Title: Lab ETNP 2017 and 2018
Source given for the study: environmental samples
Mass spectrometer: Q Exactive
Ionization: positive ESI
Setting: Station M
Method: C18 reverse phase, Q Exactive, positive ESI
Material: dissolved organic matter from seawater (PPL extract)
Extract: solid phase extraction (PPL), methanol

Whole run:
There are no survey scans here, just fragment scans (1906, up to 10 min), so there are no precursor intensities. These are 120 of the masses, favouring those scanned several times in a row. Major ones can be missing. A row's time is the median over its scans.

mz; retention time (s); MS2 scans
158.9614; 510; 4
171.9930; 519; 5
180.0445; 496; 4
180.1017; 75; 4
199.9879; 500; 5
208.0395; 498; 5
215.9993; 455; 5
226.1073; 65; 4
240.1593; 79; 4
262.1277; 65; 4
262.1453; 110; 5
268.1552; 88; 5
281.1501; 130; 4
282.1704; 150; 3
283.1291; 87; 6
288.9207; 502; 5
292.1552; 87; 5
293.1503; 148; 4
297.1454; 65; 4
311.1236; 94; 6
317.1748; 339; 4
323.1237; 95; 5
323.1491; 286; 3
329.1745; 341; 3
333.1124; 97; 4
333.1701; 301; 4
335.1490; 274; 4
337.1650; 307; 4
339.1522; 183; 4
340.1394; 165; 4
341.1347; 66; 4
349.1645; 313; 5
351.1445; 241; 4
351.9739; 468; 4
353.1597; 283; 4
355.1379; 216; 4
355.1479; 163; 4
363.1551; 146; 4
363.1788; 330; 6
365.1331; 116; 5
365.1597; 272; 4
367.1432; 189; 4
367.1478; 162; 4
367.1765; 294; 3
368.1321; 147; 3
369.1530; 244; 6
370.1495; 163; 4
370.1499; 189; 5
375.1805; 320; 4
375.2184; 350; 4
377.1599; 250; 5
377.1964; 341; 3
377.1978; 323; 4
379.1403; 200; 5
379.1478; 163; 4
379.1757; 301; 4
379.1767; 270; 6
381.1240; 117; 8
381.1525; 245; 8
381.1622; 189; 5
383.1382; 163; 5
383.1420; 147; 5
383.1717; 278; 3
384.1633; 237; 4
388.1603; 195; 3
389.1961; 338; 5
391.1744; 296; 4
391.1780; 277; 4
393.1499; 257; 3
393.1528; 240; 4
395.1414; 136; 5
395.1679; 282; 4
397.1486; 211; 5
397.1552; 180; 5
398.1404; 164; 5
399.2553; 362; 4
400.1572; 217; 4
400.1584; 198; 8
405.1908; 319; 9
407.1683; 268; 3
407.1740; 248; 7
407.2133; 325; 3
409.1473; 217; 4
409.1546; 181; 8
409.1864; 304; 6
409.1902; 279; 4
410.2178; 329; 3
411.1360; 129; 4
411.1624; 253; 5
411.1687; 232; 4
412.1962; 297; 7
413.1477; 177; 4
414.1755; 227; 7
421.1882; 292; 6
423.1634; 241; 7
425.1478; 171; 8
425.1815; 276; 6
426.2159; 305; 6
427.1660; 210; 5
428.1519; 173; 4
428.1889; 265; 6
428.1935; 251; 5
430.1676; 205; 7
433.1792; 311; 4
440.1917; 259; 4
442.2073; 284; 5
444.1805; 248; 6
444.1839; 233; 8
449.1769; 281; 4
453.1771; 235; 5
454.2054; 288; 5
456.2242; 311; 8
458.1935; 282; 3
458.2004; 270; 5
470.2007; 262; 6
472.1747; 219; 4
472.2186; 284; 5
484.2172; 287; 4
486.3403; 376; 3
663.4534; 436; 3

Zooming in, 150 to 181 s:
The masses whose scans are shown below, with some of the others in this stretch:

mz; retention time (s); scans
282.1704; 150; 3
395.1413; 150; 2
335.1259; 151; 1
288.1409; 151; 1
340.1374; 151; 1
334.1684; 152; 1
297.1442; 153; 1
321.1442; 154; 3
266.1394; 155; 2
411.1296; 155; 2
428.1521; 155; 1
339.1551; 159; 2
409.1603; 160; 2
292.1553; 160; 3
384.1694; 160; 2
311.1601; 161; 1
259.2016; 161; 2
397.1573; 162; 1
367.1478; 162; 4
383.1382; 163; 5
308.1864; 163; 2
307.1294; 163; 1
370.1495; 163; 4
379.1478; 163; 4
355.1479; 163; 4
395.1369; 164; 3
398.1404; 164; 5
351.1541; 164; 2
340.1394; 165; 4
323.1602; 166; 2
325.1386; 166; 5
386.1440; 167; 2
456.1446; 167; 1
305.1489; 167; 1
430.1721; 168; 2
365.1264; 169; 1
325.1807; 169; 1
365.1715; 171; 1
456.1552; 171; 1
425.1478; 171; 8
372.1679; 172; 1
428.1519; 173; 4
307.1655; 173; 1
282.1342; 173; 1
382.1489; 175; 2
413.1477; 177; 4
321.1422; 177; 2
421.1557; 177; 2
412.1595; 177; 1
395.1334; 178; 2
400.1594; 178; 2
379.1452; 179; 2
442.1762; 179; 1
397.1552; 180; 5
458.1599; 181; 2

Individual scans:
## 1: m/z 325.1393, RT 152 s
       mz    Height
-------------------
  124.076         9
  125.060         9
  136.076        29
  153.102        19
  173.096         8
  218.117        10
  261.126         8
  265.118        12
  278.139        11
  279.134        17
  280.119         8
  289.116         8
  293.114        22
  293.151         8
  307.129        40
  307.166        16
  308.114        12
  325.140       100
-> Composition C15H21N2O6+; not identified further. Estimated probability 0.99.
Assigned peaks: 325.140 precursor; 308.114 C15H18NO6+ (loss of NH3); 307.129 C15H19N2O5+ (loss of H2O); 293.114 C14H17N2O5+ (loss of CH4O); 280.119 C14H18NO5+ (loss of CH3NO); 279.134 C14H19N2O4+ (loss of CH2O2); 265.118 C13H17N2O4+ (loss of C2H4O2); 218.117 C13H16NO2+; 173.096 C12H13O+; 153.102 C8H13N2O+; 136.076 C8H10NO+; 125.060 C7H9O2+; 124.076 C7H10NO+

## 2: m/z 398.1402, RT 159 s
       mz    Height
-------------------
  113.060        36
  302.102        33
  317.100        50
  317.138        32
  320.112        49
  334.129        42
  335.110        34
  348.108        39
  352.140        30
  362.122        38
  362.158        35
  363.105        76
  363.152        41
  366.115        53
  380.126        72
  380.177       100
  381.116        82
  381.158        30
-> Losses from the precursor: CH4O to 366.115. By mass alone: 113.060 C6H9O2+.

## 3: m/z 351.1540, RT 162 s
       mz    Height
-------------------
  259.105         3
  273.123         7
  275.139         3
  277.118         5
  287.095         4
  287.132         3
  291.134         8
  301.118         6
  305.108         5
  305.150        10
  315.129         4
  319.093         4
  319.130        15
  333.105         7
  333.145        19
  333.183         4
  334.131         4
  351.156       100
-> Composition C17H23N2O6+; not identified further. Estimated probability 0.98.
Assigned peaks: 351.156 precursor; 333.145 C17H21N2O5+ (loss of H2O); 319.130 C16H19N2O5+ (loss of CH4O); 305.150 C16H21N2O4+ (loss of CH2O2); 301.118 C16H17N2O4+; 291.134 C15H19N2O4+ (loss of C2H4O2); 277.118 C14H17N2O4+ (loss of C3H6O2); 275.139 C15H19N2O3+ (loss of C2H4O3); 273.123 C15H17N2O3+ (loss of C2H6O3); 259.105 C11H17NO6+•

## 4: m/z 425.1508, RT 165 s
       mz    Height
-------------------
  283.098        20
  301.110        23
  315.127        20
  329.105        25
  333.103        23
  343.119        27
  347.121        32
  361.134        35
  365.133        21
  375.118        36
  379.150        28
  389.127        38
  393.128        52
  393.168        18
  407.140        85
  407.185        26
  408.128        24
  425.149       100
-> Formula C20H22F2N2O6 ([M+H]+), rings plus double bonds: 10. No structure assigned.
Assigned peaks: 425.149 precursor; 407.140 C20H21F2N2O5+ (loss of H2O); 393.128 C19H19F2N2O5+ (loss of CH4O); 389.127 C20H20FNO6+•; 361.134 C19H19F2N2O3+ (loss of CH2O2 + H2O); 347.121 C18H17F2N2O3+ (loss of C2H6O3); 343.119 C19H19O6+ (loss of CH4F2N2); 329.105 C18H16FNO4+•; 301.110 C14H18FO6+

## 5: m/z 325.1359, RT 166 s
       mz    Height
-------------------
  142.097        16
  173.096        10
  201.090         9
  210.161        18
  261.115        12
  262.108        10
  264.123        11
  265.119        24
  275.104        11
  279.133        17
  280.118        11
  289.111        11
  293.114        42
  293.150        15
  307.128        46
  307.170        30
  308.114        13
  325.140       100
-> Best ion formula, uncertain: C16H19F2N2O3+.

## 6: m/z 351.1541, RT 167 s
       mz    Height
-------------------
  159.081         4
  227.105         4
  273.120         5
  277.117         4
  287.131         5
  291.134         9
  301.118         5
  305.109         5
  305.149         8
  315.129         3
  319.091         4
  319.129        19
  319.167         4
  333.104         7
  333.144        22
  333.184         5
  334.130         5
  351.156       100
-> Composition C17H23N2O6+; not identified further. Estimated probability 0.98.
Assigned peaks: 351.156 precursor; 333.144 C17H21N2O5+ (loss of H2O); 319.129 C16H19N2O5+ (loss of CH4O); 305.149 C16H21N2O4+ (loss of CH2O2); 301.118 C16H17N2O4+; 291.134 C15H19N2O4+ (loss of C2H4O2); 277.117 C14H17N2O4+ (loss of C3H6O2); 273.120 C12H19NO6+•; 159.081 C11H11O+

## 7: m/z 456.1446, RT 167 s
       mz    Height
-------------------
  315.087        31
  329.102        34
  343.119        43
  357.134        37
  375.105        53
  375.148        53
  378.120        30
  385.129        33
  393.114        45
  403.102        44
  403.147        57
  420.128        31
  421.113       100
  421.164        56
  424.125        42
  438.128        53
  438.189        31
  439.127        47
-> Unknown.

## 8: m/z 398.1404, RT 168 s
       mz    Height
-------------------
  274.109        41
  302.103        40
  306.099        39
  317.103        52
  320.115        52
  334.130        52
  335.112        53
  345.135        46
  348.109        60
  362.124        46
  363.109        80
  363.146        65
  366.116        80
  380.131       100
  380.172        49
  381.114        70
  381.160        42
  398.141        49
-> Likely metal adduct ion. Estimated probability 0.59.

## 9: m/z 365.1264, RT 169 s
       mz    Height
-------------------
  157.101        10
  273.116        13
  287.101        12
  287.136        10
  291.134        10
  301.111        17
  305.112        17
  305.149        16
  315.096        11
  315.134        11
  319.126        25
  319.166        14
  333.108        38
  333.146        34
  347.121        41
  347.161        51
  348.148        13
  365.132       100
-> Losses from the precursor: CH2O2 + H2O to 301.111. By mass alone: 157.101 C12H13+.

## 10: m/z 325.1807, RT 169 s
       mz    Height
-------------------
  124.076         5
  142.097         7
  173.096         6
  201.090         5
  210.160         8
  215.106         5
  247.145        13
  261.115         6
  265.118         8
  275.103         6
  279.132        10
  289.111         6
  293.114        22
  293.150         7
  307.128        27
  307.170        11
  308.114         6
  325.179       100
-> Best ion formula, uncertain: C21H25O3+. The call may need more than this one scan.

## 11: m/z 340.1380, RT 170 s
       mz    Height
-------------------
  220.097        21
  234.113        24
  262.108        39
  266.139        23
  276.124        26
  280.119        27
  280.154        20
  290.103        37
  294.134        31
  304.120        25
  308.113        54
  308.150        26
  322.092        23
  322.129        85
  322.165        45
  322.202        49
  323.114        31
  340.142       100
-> Composition C16H22NO7+; not identified further. This scan alone may not settle the call. Estimated probability 0.93.
Assigned peaks: 340.142 precursor; 323.114 C16H19O7+ (loss of NH3); 322.129 C16H20NO6+ (loss of H2O); 308.113 C15H18NO6+ (loss of CH4O); 294.134 C15H20NO5+ (loss of CH2O2); 290.103 C15H16NO5+; 280.119 C14H18NO5+ (loss of C2H4O2); 276.124 C15H18NO4+ (loss of CH2O2 + H2O); 266.139 C14H20NO4+ (loss of C2H2O3); 262.108 C14H16NO4+ (loss of C2H6O3); 234.113 C13H16NO3+; 220.097 C12H14NO3+

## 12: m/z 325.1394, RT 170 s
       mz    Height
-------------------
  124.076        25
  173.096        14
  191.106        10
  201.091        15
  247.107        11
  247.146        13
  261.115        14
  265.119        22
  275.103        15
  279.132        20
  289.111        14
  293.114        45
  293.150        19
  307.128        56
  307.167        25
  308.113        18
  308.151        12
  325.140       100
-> Best ion formula, uncertain: C15H21N2O6+. Estimated probability 0.90.
Assigned peaks: 325.140 precursor; 308.113 C15H18NO6+ (loss of NH3); 307.128 C15H19N2O5+ (loss of H2O); 293.114 C14H17N2O5+ (loss of CH4O); 275.103 C14H15N2O4+; 265.119 C13H17N2O4+ (loss of C2H4O2); 247.107 C13H15N2O3+ (loss of C2H6O3); 201.091 C13H13O2+; 191.106 C12H15O2+; 173.096 C12H13O+; 124.076 C7H10NO+

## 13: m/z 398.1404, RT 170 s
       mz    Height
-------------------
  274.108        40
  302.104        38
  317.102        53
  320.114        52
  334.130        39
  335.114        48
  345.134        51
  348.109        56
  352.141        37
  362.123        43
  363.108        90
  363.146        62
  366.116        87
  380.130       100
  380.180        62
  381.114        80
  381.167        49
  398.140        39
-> Likely metal adduct ion. Estimated probability 0.59.

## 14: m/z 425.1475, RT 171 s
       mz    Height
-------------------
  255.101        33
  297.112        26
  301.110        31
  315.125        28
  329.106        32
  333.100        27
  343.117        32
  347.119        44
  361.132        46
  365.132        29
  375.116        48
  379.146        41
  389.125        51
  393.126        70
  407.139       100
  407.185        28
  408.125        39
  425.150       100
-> Losses from the precursor: 2 H2O to 389.125, CH2O2 + H2O to 361.132.

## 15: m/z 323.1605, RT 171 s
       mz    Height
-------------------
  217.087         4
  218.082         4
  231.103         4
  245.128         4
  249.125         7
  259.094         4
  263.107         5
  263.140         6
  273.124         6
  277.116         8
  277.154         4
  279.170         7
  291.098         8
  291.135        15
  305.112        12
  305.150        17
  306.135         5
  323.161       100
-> Composition C16H23N2O5+; not identified further. Estimated probability 0.99.
Assigned peaks: 323.161 precursor; 306.135 C16H20NO5+ (loss of NH3); 305.150 C16H21N2O4+ (loss of H2O); 291.135 C15H19N2O4+ (loss of CH4O); 279.170 C15H23N2O3+ (loss of CO2); 277.154 C15H21N2O3+ (loss of CH2O2); 273.124 C15H17N2O3+; 263.140 C14H19N2O3+ (loss of C2H4O2); 245.128 C14H17N2O2+ (loss of C2H6O3); 231.103 C14H15O3+ (loss of C2H8N2O2); 217.087 C13H13O3+

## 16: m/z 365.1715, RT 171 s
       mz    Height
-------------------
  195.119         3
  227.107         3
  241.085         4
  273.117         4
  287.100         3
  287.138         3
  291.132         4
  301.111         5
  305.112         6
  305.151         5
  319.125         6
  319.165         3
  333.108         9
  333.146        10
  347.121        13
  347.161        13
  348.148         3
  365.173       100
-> Composition C18H25N2O6+; not identified further. This scan alone may not settle the call.

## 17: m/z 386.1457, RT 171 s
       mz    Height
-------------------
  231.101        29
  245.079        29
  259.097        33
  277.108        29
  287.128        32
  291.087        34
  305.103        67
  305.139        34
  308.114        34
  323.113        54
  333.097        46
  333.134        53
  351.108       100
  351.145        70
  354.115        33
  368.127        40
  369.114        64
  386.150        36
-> Composition C17H24NO9+; not identified further. Estimated probability 1.00.
Assigned peaks: 351.108 C17H19O8+ (loss of H2O + NH3); 333.097 C17H17O7+ (loss of 2 H2O + NH3); 323.113 C16H19O7+ (loss of CH5NO2); 308.114 C15H18NO6+ (loss of C2H6O3); 305.103 C16H17O6+; 291.087 C15H15O6+; 277.108 C15H17O5+; 259.097 C15H15O4+; 231.101 C14H15O3+

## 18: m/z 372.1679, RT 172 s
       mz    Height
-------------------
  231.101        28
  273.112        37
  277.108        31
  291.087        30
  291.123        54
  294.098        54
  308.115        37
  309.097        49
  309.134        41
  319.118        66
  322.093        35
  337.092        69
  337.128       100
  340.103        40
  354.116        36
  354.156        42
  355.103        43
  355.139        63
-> Likely metal adduct ion. Estimated probability 0.80.

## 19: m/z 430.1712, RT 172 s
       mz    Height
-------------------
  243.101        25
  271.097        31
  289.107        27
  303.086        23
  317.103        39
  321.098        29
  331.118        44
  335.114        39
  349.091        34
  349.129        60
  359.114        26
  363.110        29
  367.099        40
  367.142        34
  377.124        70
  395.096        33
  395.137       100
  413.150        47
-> Ion C19H28NO10+, likely [M+NH4]+ of C19H24O10; structure open. Estimated probability 0.94.
Assigned peaks: 377.124 C19H21O8+ (loss of 2 H2O + NH3); 359.114 C19H19O7+; 349.129 C18H21O7+; 349.091 C17H17O8+; 335.114 C17H19O7+; 331.118 C18H19O6+; 321.098 C16H17O7+; 317.103 C17H17O6+; 303.086 C16H15O6+; 289.107 C16H17O5+; 271.097 C16H15O4+

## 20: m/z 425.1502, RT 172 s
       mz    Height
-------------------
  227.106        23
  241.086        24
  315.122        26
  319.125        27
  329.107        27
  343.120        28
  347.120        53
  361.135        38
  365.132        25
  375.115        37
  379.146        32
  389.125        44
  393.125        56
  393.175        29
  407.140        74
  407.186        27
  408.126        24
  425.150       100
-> Losses from the precursor: H2O to 407.140, CH4O to 393.125, CH2O2 to 379.146, CH2O2 + H2O to 361.135. Formula candidates: C21H26N2NaO4S+, score 0.11.

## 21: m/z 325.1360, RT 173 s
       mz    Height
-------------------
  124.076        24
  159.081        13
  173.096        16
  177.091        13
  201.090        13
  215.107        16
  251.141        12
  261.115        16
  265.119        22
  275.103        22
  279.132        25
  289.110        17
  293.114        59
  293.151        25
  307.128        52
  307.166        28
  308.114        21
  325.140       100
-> Best ion formula, uncertain: C16H19F2N2O3+.

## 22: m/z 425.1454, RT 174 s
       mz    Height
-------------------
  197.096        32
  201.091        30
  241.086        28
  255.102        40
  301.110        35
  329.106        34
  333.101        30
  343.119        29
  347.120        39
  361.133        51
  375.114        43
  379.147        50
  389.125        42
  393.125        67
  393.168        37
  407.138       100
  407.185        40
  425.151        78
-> Best ion formula, uncertain: C20H25O10+. This scan alone may not settle the call.

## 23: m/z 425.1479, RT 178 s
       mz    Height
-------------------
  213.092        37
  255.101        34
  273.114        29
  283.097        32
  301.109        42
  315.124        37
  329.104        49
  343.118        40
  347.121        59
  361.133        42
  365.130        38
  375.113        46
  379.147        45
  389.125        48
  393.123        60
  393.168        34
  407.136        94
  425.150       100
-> Losses from the precursor: H2O to 407.136, CH2O2 + H2O to 361.133.

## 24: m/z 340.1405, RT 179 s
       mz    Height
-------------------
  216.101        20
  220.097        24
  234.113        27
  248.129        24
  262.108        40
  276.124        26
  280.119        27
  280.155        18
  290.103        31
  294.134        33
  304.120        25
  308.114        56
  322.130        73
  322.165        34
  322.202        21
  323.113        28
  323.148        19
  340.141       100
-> Ion C16H22NO7+, likely [M+H]+ of C16H21NO7; structure open. Estimated probability 0.70.
Assigned peaks: 340.141 precursor; 323.113 C16H19O7+ (loss of NH3); 322.130 C16H20NO6+ (loss of H2O); 308.114 C15H18NO6+ (loss of CH4O); 294.134 C15H20NO5+ (loss of CH2O2); 290.103 C15H16NO5+; 280.119 C14H18NO5+ (loss of C2H4O2); 276.124 C15H18NO4+ (loss of CH2O2 + H2O); 262.108 C14H16NO4+ (loss of C2H6O3); 248.129 C14H18NO3+ (loss of C2H4O4); 234.113 C13H16NO3+; 220.097 C12H14NO3+; 216.101 C13H14NO2+

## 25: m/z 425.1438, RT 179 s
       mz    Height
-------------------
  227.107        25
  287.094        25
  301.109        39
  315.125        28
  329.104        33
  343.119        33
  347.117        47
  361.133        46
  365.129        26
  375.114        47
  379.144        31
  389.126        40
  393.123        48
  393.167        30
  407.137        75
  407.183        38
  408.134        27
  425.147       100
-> Best ion formula, uncertain: C20H25O10+.

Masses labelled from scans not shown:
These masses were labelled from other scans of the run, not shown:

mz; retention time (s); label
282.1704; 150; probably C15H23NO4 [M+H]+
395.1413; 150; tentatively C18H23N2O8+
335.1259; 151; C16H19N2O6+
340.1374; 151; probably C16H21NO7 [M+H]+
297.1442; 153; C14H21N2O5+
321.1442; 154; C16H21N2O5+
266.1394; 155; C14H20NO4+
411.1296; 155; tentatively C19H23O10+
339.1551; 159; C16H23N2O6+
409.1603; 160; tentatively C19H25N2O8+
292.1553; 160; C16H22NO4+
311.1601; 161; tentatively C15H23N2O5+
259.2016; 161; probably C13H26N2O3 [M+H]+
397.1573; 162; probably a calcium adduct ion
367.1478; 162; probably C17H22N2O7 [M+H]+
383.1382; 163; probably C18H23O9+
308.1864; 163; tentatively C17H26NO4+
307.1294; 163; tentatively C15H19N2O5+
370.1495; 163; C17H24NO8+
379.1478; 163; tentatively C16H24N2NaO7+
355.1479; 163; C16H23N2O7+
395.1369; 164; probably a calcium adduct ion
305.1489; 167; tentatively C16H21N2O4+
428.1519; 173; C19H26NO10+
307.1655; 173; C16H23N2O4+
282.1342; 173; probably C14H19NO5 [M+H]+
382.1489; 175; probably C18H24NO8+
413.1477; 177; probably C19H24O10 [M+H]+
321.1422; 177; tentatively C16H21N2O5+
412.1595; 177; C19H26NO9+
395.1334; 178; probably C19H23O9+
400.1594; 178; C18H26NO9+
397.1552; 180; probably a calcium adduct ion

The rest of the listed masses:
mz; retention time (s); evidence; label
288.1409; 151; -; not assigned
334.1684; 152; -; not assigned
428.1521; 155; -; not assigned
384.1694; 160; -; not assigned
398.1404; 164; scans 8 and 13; probably a metal adduct ion
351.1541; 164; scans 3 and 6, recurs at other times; C17H23N2O6+ (perhaps background, or a peak's tail)
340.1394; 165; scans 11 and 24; probably C16H21NO7 [M+H]+
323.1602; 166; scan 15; C16H23N2O5+
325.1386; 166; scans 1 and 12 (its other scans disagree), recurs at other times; C15H21N2O6+ (perhaps background, or a peak's tail)
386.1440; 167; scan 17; C17H24NO9+
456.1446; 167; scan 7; not assigned
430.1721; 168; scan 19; probably C19H24O10 [M+NH4]+
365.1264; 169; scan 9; not assigned
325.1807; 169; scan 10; tentatively C21H25O3+
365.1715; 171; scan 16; probably C18H25N2O6+
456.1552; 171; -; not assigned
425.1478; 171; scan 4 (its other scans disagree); probably C20H22F2N2O6 [M+H]+
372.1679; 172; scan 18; probably a metal adduct ion
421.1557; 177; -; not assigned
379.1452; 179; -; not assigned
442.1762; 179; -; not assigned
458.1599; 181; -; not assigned